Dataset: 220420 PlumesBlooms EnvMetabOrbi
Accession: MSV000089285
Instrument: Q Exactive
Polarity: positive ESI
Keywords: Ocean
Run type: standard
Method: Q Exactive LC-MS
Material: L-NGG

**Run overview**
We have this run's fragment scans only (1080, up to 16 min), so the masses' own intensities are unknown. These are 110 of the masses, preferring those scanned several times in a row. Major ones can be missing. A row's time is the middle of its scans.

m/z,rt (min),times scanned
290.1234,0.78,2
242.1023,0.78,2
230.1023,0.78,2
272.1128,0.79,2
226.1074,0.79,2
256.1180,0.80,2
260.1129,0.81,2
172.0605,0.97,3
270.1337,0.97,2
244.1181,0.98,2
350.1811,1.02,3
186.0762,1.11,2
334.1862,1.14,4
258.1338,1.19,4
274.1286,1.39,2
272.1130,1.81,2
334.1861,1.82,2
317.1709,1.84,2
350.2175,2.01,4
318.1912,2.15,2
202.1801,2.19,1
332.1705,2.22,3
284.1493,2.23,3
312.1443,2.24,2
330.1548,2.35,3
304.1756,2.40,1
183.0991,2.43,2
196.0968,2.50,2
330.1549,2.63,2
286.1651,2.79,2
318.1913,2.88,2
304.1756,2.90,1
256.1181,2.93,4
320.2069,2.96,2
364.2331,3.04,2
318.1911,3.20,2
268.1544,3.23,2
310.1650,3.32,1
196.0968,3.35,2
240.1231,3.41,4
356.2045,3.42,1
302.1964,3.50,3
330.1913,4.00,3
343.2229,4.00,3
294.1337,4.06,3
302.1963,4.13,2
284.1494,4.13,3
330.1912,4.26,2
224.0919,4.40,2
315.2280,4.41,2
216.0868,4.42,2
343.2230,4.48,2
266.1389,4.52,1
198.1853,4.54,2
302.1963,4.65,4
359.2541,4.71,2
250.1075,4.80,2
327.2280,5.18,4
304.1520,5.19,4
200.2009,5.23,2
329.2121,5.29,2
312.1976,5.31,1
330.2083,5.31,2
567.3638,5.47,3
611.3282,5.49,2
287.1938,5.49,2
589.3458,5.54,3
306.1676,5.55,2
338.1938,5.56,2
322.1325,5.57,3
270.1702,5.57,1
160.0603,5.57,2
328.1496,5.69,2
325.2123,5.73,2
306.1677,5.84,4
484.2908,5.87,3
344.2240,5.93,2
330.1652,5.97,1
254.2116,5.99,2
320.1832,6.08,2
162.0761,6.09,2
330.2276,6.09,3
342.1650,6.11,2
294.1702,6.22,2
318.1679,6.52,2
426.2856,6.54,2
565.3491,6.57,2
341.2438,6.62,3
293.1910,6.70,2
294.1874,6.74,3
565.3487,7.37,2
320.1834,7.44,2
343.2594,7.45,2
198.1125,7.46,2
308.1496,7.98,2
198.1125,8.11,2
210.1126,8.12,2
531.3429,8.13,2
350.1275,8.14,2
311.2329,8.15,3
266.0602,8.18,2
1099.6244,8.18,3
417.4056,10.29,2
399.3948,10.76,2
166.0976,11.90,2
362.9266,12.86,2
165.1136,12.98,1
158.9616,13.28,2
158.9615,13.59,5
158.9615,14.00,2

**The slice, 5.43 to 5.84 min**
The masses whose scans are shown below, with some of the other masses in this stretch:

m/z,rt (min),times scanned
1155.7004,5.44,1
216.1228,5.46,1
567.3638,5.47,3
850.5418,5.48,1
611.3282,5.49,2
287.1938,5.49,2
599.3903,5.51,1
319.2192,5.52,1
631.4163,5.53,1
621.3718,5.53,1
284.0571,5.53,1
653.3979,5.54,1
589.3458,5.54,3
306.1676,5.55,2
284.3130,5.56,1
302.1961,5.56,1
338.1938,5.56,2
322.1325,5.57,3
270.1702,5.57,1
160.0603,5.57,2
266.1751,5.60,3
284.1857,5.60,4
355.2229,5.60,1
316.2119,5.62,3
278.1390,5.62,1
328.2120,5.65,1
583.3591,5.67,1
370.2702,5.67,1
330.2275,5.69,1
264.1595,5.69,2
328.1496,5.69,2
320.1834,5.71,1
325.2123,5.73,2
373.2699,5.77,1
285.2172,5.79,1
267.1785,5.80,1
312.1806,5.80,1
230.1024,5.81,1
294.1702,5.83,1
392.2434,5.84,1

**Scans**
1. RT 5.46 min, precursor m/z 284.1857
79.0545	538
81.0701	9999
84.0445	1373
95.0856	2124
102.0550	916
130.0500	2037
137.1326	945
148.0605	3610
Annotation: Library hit: N-geranyl-L-glutamic acid; C15H26NO4; [M]+; CC(C)=CCCC(C)=CC[NH2+]C(CCC(=O)O)C(=O)O. Compound class: Organic acids and derivatives > Carboxylic acids and derivatives.
Fragment ions: 79.0545: C6H7+; 81.0701: C6H9+; 84.0445: C4H6NO+; 95.0856: C7H11+ (loss of C8H15NO4); 102.0550: C4H8NO2+ (loss of C11H18O2); 137.1326: C10H17+ (piece *CC=C(C)CCC=C(C)C); 148.0605: C5H10NO4+ (loss of C10H16)

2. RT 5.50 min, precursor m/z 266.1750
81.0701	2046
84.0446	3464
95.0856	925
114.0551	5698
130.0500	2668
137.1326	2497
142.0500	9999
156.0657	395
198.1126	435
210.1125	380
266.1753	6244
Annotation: Ion formula C15H24NO3+; adduct and structure open. (p = 1.00).
Fragment ions: 81.0701: C6H9+ (loss of C9H15NO3); 84.0446: C4H6NO+ (loss of C11H18O2); 95.0856: C7H11+ (loss of C8H13NO3); 114.0551: C5H8NO2+ (loss of C10H16O); 137.1326: C10H17+ (loss of C5H7NO3); 198.1126: C10H16NO3+ (loss of C5H8); 266.1753: precursor

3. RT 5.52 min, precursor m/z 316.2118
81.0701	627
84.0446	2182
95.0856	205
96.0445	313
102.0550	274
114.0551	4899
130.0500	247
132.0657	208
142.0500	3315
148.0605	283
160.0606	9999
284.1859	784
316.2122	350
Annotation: Ion C16H30NO5+, likely [M+H]+ of C16H29NO5; structure open. (p = 0.96). Class: Carboxylic acids and derivatives.
Fragment ions: 81.0701: C6H9+; 84.0446: C4H6NO+; 114.0551: C5H8NO2+; 160.0606: C6H10NO4+ (loss of C10H20O); 284.1859: C15H26NO4+ (loss of CH4O); 316.2122: precursor

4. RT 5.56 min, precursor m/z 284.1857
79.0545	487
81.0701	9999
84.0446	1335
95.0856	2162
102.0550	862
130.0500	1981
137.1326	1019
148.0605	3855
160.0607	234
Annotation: N-geranyl-L-glutamic acid, C15H25NO4, [M+H]+, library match (level 2). SMILES CC(C)=CCCC(C)=CCNC(CCC(=O)O)C(=O)O. Class: Organic acids and derivatives / Carboxylic acids and derivatives.
Fragment ions: 79.0545: C6H7+; 81.0701: C6H9+; 84.0446: C4H6NO+; 95.0856: C7H11+ (loss of C8H15NO4); 102.0550: C4H8NO2+ (loss of C11H18O2); 137.1326: C10H17+ (piece *CC=C(C)CCC=C(C)C); 148.0605: C5H10NO4+ (piece *NC(CCC(=O)O)C(=O)O); 160.0607: C6H10NO4+ (piece *CNC(CCC(=O)O)C(=O)O)

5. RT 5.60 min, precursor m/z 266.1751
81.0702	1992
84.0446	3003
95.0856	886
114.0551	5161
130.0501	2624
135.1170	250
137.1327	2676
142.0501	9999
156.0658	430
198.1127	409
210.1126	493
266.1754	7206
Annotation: Ion formula C15H24NO3+; adduct and structure open. (p = 1.00).
Fragment ions: 81.0702: C6H9+ (loss of C9H15NO3); 84.0446: C4H6NO+ (loss of C11H18O2); 95.0856: C7H11+ (loss of C8H13NO3); 114.0551: C5H8NO2+ (loss of C10H16O); 137.1327: C10H17+ (loss of C5H7NO3); 156.0658: C7H10NO3+ (loss of C8H14); 198.1127: C10H16NO3+ (loss of C5H8); 210.1126: C11H16NO3+ (loss of C4H8); 266.1754: precursor

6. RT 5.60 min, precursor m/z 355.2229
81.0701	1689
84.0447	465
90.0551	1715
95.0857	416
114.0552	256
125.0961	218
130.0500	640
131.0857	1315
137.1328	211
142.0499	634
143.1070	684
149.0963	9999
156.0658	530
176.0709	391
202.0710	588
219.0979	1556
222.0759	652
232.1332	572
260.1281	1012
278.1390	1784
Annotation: Best ion formula, uncertain: C18H31N2O5+. (p = 0.81).
Fragment ions: 81.0701: C6H9+; 84.0447: C4H6NO+; 90.0551: C3H8NO2+; 95.0857: C7H11+; 131.0857: C10H11+; 143.1070: C8H15O2+; 149.0963: C10H13O+; 156.0658: C7H10NO3+ (loss of C11H21NO2); 202.0710: C8H12NO5+ (loss of C10H19N); 219.0979: C8H15N2O5+ (loss of C10H16); 260.1281: C15H18NO3+; 278.1390: C15H20NO4+

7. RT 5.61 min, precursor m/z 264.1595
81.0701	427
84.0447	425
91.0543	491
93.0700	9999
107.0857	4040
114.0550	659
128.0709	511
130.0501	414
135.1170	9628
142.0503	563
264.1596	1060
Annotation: Ion formula C15H22NO3+; adduct and structure open. (p = 1.00).
Fragment ions: 81.0701: C6H9+ (loss of C9H13NO3); 84.0447: C4H6NO+ (loss of C11H16O2); 91.0543: C7H7+ (loss of C8H15NO3); 93.0700: C7H9+ (loss of C8H13NO3); 107.0857: C8H11+ (loss of C7H11NO3); 114.0550: C5H8NO2+ (loss of C10H14O); 128.0709: C6H10NO2+ (loss of C9H12O); 135.1170: C10H15+ (loss of C5H7NO3); 264.1596: precursor

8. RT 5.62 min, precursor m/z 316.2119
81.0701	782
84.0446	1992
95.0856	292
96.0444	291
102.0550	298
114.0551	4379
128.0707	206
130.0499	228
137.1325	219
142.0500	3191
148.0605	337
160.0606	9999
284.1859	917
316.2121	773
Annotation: Ion C16H30NO5+, likely [M+H]+ of C16H29NO5; structure open. (p = 0.96). Class: Carboxylic acids and derivatives.
Fragment ions: 81.0701: C6H9+; 84.0446: C4H6NO+; 114.0551: C5H8NO2+; 160.0606: C6H10NO4+ (loss of C10H20O); 284.1859: C15H26NO4+ (loss of CH4O); 316.2121: precursor

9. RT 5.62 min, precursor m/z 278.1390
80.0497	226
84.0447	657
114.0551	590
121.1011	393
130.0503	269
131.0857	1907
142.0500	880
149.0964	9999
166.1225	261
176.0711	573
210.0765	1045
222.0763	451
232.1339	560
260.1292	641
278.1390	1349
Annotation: Ion formula C15H20NO4+; adduct and structure open. (p = 1.00).
Fragment ions: 84.0447: C4H6NO+ (loss of C11H14O3); 114.0551: C5H8NO2+ (loss of C10H12O2); 131.0857: C10H11+ (loss of C5H9NO4); 149.0964: C10H13O+ (loss of C5H7NO3); 176.0711: C10H10NO2+ (loss of C5H10O2); 210.0765: C10H12NO4+ (loss of C5H8); 222.0763: C11H12NO4+ (loss of C4H8); 232.1339: C14H18NO2+ (loss of CH2O2); 260.1292: C15H18NO3+ (loss of H2O); 278.1390: precursor

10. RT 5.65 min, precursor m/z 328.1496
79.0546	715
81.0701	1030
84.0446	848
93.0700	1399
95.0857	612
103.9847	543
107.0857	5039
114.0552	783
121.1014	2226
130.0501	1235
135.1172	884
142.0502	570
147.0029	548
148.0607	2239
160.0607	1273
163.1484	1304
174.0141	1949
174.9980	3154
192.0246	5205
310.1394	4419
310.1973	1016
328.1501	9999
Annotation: Losses from the precursor: H2O to 310.1394. Low-mass fragments fit 160.0607 C6H10NO4+, 148.0607 C5H10NO4+, 135.1172 C10H15+, 121.1014 C9H13+, 114.0552 C5H8NO2+, 107.0857 C8H11+, 95.0857 C7H11+, 93.0700 C7H9+, 84.0446 C4H6NO+, 81.0701 C6H9+, 79.0546 C6H7+. No formula scored well. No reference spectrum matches.

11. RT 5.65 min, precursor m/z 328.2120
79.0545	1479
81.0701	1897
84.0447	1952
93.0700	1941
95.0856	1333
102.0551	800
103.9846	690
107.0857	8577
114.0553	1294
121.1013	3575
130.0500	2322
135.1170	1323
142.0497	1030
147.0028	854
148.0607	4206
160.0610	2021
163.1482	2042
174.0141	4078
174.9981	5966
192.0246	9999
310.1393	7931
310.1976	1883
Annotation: Best ion formula, uncertain: C17H30NO5+. (p = 0.81).
Fragment ions: 79.0545: C6H7+; 81.0701: C6H9+; 84.0447: C4H6NO+; 93.0700: C7H9+; 95.0856: C7H11+; 102.0551: C4H8NO2+; 107.0857: C8H11+; 114.0553: C5H8NO2+; 121.1013: C9H13+; 135.1170: C10H15+ (loss of C7H15NO5); 148.0607: C5H10NO4+ (loss of C12H20O); 160.0610: C6H10NO4+ (loss of C11H20O); 163.1482: C12H19+ (loss of C5H11NO5)

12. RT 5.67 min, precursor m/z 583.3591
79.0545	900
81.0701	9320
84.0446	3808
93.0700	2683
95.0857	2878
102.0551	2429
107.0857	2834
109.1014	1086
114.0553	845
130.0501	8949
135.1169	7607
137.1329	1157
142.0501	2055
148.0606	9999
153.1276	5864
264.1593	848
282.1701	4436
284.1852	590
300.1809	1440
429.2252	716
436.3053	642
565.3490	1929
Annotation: Ion C30H51N2O9+, likely [M+H]+ of C30H50N2O9; structure open. (p = 0.89).
Fragment ions: 79.0545: C6H7+; 81.0701: C6H9+; 84.0446: C4H6NO+; 93.0700: C7H9+; 95.0857: C7H11+; 102.0551: C4H8NO2+; 107.0857: C8H11+; 109.1014: C8H13+; 114.0553: C5H8NO2+; 135.1169: C10H15+; 137.1329: C10H17+; 148.0606: C5H10NO4+; 153.1276: C10H17O+; 264.1593: C15H22NO3+; 282.1701: C15H24NO4+; 284.1852: C15H26NO4+; 300.1809: C15H26NO5+; 429.2252: C20H33N2O8+ (loss of C10H18O); 436.3053: C25H42NO5+ (loss of C5H9NO4); 565.3490: C30H49N2O8+ (loss of H2O)

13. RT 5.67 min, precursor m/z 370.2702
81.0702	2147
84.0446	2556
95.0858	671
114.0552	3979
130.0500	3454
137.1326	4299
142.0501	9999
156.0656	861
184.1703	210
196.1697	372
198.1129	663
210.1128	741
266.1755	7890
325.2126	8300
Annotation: Losses from the precursor: C2H7N to 325.2126. Low-mass fragments fit 156.0656 C7H10NO3+, 137.1326 C10H17+, 114.0552 C5H8NO2+, 95.0858 C7H11+, 84.0446 C4H6NO+, 81.0702 C6H9+. No formula scored well. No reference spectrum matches.

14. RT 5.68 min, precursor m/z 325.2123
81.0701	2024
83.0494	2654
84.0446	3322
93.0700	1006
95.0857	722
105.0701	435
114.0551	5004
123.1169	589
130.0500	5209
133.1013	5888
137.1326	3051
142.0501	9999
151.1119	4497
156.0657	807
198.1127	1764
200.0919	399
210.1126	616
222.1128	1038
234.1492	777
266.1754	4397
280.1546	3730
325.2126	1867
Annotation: Ion formula C17H29N2O4+; adduct and structure open. This ion alone may not settle the call. (p = 0.97).
Fragment ions: 81.0701: C6H9+; 83.0494: C5H7O+; 84.0446: C4H6NO+; 93.0700: C7H9+; 95.0857: C7H11+; 105.0701: C8H9+; 114.0551: C5H8NO2+; 123.1169: C9H15+; 133.1013: C10H13+ (loss of C7H16N2O4); 137.1326: C10H17+ (loss of C7H12N2O4); 151.1119: C10H15O+ (loss of C7H14N2O3); 156.0657: C7H10NO3+ (loss of C10H19NO); 198.1127: C10H16NO3+ (loss of C7H13NO); 210.1126: C11H16NO3+ (loss of C6H13NO); 222.1128: C12H16NO3+ (loss of C5H13NO); 234.1492: C14H20NO2+ (loss of C3H9NO2); 266.1754: C15H24NO3+ (loss of C2H5NO); 280.1546: C15H22NO4+ (loss of C2H7N); 325.2126: precursor

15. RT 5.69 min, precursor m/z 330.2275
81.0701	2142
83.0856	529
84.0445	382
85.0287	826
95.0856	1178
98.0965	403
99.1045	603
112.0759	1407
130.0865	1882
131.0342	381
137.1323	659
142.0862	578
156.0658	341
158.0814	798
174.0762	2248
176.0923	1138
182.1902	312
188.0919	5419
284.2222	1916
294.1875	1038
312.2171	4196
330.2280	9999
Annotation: Ion formula C17H32NO5+; adduct and structure open. (p = 0.99).
Fragment ions: 81.0701: C6H9+; 83.0856: C6H11+; 84.0445: C4H6NO+; 85.0287: C4H5O2+; 95.0856: C7H11+; 98.0965: C6H12N+; 112.0759: C6H10NO+; 130.0865: C6H12NO2+; 131.0342: C5H7O4+ (loss of C12H25NO); 137.1323: C10H17+ (loss of C7H15NO5); 142.0862: C7H12NO2+ (loss of C10H20O3); 156.0658: C7H10NO3+ (loss of C10H22O2); 158.0814: C7H12NO3+ (loss of C10H20O2); 174.0762: C7H12NO4+ (loss of C10H20O); 176.0923: C7H14NO4+ (loss of C10H18O); 182.1902: C12H24N+ (loss of C5H8O5); 188.0919: C8H14NO4+ (loss of C9H18O); 284.2222: C16H30NO3+ (loss of CH2O2); 312.2171: C17H30NO4+ (loss of H2O); 330.2280: precursor

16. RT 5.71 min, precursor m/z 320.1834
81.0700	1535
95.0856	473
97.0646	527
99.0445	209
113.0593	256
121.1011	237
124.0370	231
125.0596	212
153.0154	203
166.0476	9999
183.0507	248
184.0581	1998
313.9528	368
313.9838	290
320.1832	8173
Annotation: Best ion formula, uncertain: C16H27NNaO4+. (p = 0.69).
Chance of each structure for C16H27NO4 [M+Na]+: 0.10 CC(C)=CCCC(C)=CCNC(CCCC(=O)O)C(=O)O (in silico); 0.04 CCCCCC=CC=CCNC(CCCC(=O)O)C(=O)O (in silico); 0.86 other
Fragment ions: 81.0700: C6H9+; 95.0856: C7H11+; 97.0646: C6H9O+; 166.0476: C6H9NNaO3+ (loss of C10H18O); 184.0581: C6H11NNaO4+ (loss of C10H16); 320.1832: precursor

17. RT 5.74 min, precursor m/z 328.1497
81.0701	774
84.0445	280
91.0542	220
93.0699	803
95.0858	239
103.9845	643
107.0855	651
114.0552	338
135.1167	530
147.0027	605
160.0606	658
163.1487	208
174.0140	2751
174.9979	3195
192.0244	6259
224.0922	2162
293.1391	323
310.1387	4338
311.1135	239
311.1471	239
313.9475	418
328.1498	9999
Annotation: Losses from the precursor: H2O to 310.1387. Low-mass fragments fit 160.0606 C6H10NO4+, 135.1167 C10H15+, 114.0552 C5H8NO2+, 107.0855 C8H11+, 93.0699 C7H9+, 81.0701 C6H9+. Ranked ion formulas (unconfirmed): C17H27ClNOS+ 0.13. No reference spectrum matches.

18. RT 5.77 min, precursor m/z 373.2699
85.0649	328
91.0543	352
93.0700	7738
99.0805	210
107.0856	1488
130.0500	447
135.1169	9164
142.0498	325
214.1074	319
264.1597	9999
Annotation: Low-mass fragments fit 135.1169 C10H15+, 107.0856 C8H11+, 93.0700 C7H9+. No formula scored well. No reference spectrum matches.

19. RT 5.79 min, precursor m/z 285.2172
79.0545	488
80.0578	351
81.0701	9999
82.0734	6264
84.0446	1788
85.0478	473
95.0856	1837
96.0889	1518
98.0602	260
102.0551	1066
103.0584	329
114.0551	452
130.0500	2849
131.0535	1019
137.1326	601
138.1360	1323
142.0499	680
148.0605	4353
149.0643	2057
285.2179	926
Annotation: Best ion formula, uncertain: C15H29N2O3+. (p = 0.62).
Fragment ions: 79.0545: C6H7+; 81.0701: C6H9+; 84.0446: C4H6NO+; 95.0856: C7H11+ (loss of C8H18N2O3); 102.0551: C4H8NO2+ (loss of C11H21NO); 114.0551: C5H8NO2+ (loss of C10H21NO); 137.1326: C10H17+ (loss of C5H12N2O3); 285.2179: precursor

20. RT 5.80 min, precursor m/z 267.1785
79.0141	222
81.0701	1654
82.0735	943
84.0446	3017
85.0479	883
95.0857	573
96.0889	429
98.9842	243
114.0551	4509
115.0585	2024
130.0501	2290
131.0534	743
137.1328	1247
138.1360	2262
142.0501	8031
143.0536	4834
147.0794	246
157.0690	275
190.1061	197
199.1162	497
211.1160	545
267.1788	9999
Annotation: Ion C15H24NO3+, likely [M+H]+ of C15H23NO3; structure open. The selected precursor is its M+1 isotope peak. (p = 0.80)

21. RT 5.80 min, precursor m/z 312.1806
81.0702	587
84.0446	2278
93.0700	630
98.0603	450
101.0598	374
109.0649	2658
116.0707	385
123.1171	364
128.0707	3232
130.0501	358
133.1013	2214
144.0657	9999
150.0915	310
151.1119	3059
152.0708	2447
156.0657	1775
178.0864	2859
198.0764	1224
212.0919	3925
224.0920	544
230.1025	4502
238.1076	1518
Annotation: Ion formula C16H26NO5+; adduct and structure open. (p = 1.00).
Fragment ions: 81.0702: C6H9+; 84.0446: C4H6NO+; 93.0700: C7H9+; 98.0603: C5H8NO+; 109.0649: C7H9O+; 128.0707: C6H10NO2+ (loss of C10H16O3); 133.1013: C10H13+ (loss of C6H13NO5); 144.0657: C6H10NO3+ (loss of C10H16O2); 151.1119: C10H15O+ (loss of C6H11NO4); 152.0708: C8H10NO2+ (loss of C8H16O3); 156.0657: C7H10NO3+ (loss of C9H16O2); 178.0864: C10H12NO2+ (loss of C6H14O3); 198.0764: C9H12NO4+ (loss of C7H14O); 212.0919: C10H14NO4+ (loss of C6H12O); 224.0920: C11H14NO4+ (loss of C5H12O); 230.1025: C10H16NO5+ (loss of C6H10); 238.1076: C12H16NO4+ (loss of C4H10O)

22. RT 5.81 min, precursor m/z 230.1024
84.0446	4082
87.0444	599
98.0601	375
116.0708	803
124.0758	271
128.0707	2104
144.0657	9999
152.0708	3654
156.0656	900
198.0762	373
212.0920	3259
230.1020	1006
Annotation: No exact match. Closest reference: 3-hydroxypentanoyl proline, CCC(O)CC(=O)N1CCCC1C(=O)O ([M+H]+ 216.1230), shifted by +13.9793 (+O -H2). That gives C10H15NO5 ([M+H]+). Probably CH2 oxidized to a carbonyl; the site is not known. Treat the relationship as a lead only.
Fragment ions: 84.0446: C4H6NO+ (loss of C6H10O4); 87.0444: C4H7O2+ (loss of C6H9NO3); 128.0707: C6H10NO2+ (loss of C4H6O3); 144.0657: C6H10NO3+ (loss of C4H6O2); 152.0708: C8H10NO2+ (loss of C2H6O3); 198.0762: C9H12NO4+ (loss of CH4O); 212.0920: C10H14NO4+ (loss of H2O); 230.1020: precursor

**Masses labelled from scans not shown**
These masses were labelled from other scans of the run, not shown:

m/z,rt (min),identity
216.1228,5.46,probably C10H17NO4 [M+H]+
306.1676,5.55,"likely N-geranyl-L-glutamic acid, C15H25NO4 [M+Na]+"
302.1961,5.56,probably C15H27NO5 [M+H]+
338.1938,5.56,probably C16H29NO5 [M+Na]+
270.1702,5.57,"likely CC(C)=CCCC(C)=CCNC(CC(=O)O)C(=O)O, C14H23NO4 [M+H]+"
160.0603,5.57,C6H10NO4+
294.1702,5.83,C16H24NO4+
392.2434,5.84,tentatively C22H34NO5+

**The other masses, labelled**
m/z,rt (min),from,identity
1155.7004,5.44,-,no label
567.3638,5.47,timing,probably [2M+H]+ of the molecule that gives 306.1676 (likely N-geranyl-L-glutamic acid)
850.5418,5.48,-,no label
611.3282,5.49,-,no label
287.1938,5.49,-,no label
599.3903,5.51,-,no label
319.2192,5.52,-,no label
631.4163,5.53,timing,probably [2M+H]+ of the molecule that gives 338.1938 (C16H29NO5)
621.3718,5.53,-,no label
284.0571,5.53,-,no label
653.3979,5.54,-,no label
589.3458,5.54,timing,probably [2M+Na]+ of the molecule that gives 306.1676 (likely N-geranyl-L-glutamic acid)
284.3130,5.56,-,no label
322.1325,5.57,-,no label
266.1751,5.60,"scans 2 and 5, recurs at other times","C15H24NO3+ (perhaps background, or a peak's tail)"
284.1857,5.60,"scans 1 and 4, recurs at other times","putatively N-geranyl-L-glutamic acid, C15H26NO4 [M]+ (perhaps background, or a peak's tail)"
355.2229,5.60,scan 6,tentatively C18H31N2O5+
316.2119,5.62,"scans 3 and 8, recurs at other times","probably C16H29NO5 [M+H]+ (perhaps background, or a peak's tail)"
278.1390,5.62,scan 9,C15H20NO4+
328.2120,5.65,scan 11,tentatively C17H30NO5+
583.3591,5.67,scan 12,probably C30H50N2O9 [M+H]+
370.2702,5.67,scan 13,no label
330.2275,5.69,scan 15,C17H32NO5+
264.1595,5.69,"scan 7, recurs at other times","C15H22NO3+ (perhaps background, or a peak's tail)"
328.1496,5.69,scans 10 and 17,no label
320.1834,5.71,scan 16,tentatively C16H27NNaO4+
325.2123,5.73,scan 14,probably C17H29N2O4+
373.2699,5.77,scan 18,no label
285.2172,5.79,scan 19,tentatively C15H29N2O3+
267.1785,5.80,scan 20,perhaps an isotope peak of C15H24NO3+
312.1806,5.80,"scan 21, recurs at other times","C16H26NO5+ (perhaps background, or a peak's tail)"
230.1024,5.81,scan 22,probably C10H15NO5 [M+H]+

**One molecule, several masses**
- At 5.55 min, 3 masses probably come from one molecule, likely N-geranyl-L-glutamic acid (C15H25NO4): 306.1676 [M+Na]+, 567.3638 [2M+H]+ and 589.3458 [2M+Na]+.
- At 5.56 min, 2 masses probably come from one molecule, C16H29NO5: 338.1938 [M+Na]+ and 631.4163 [2M+H]+.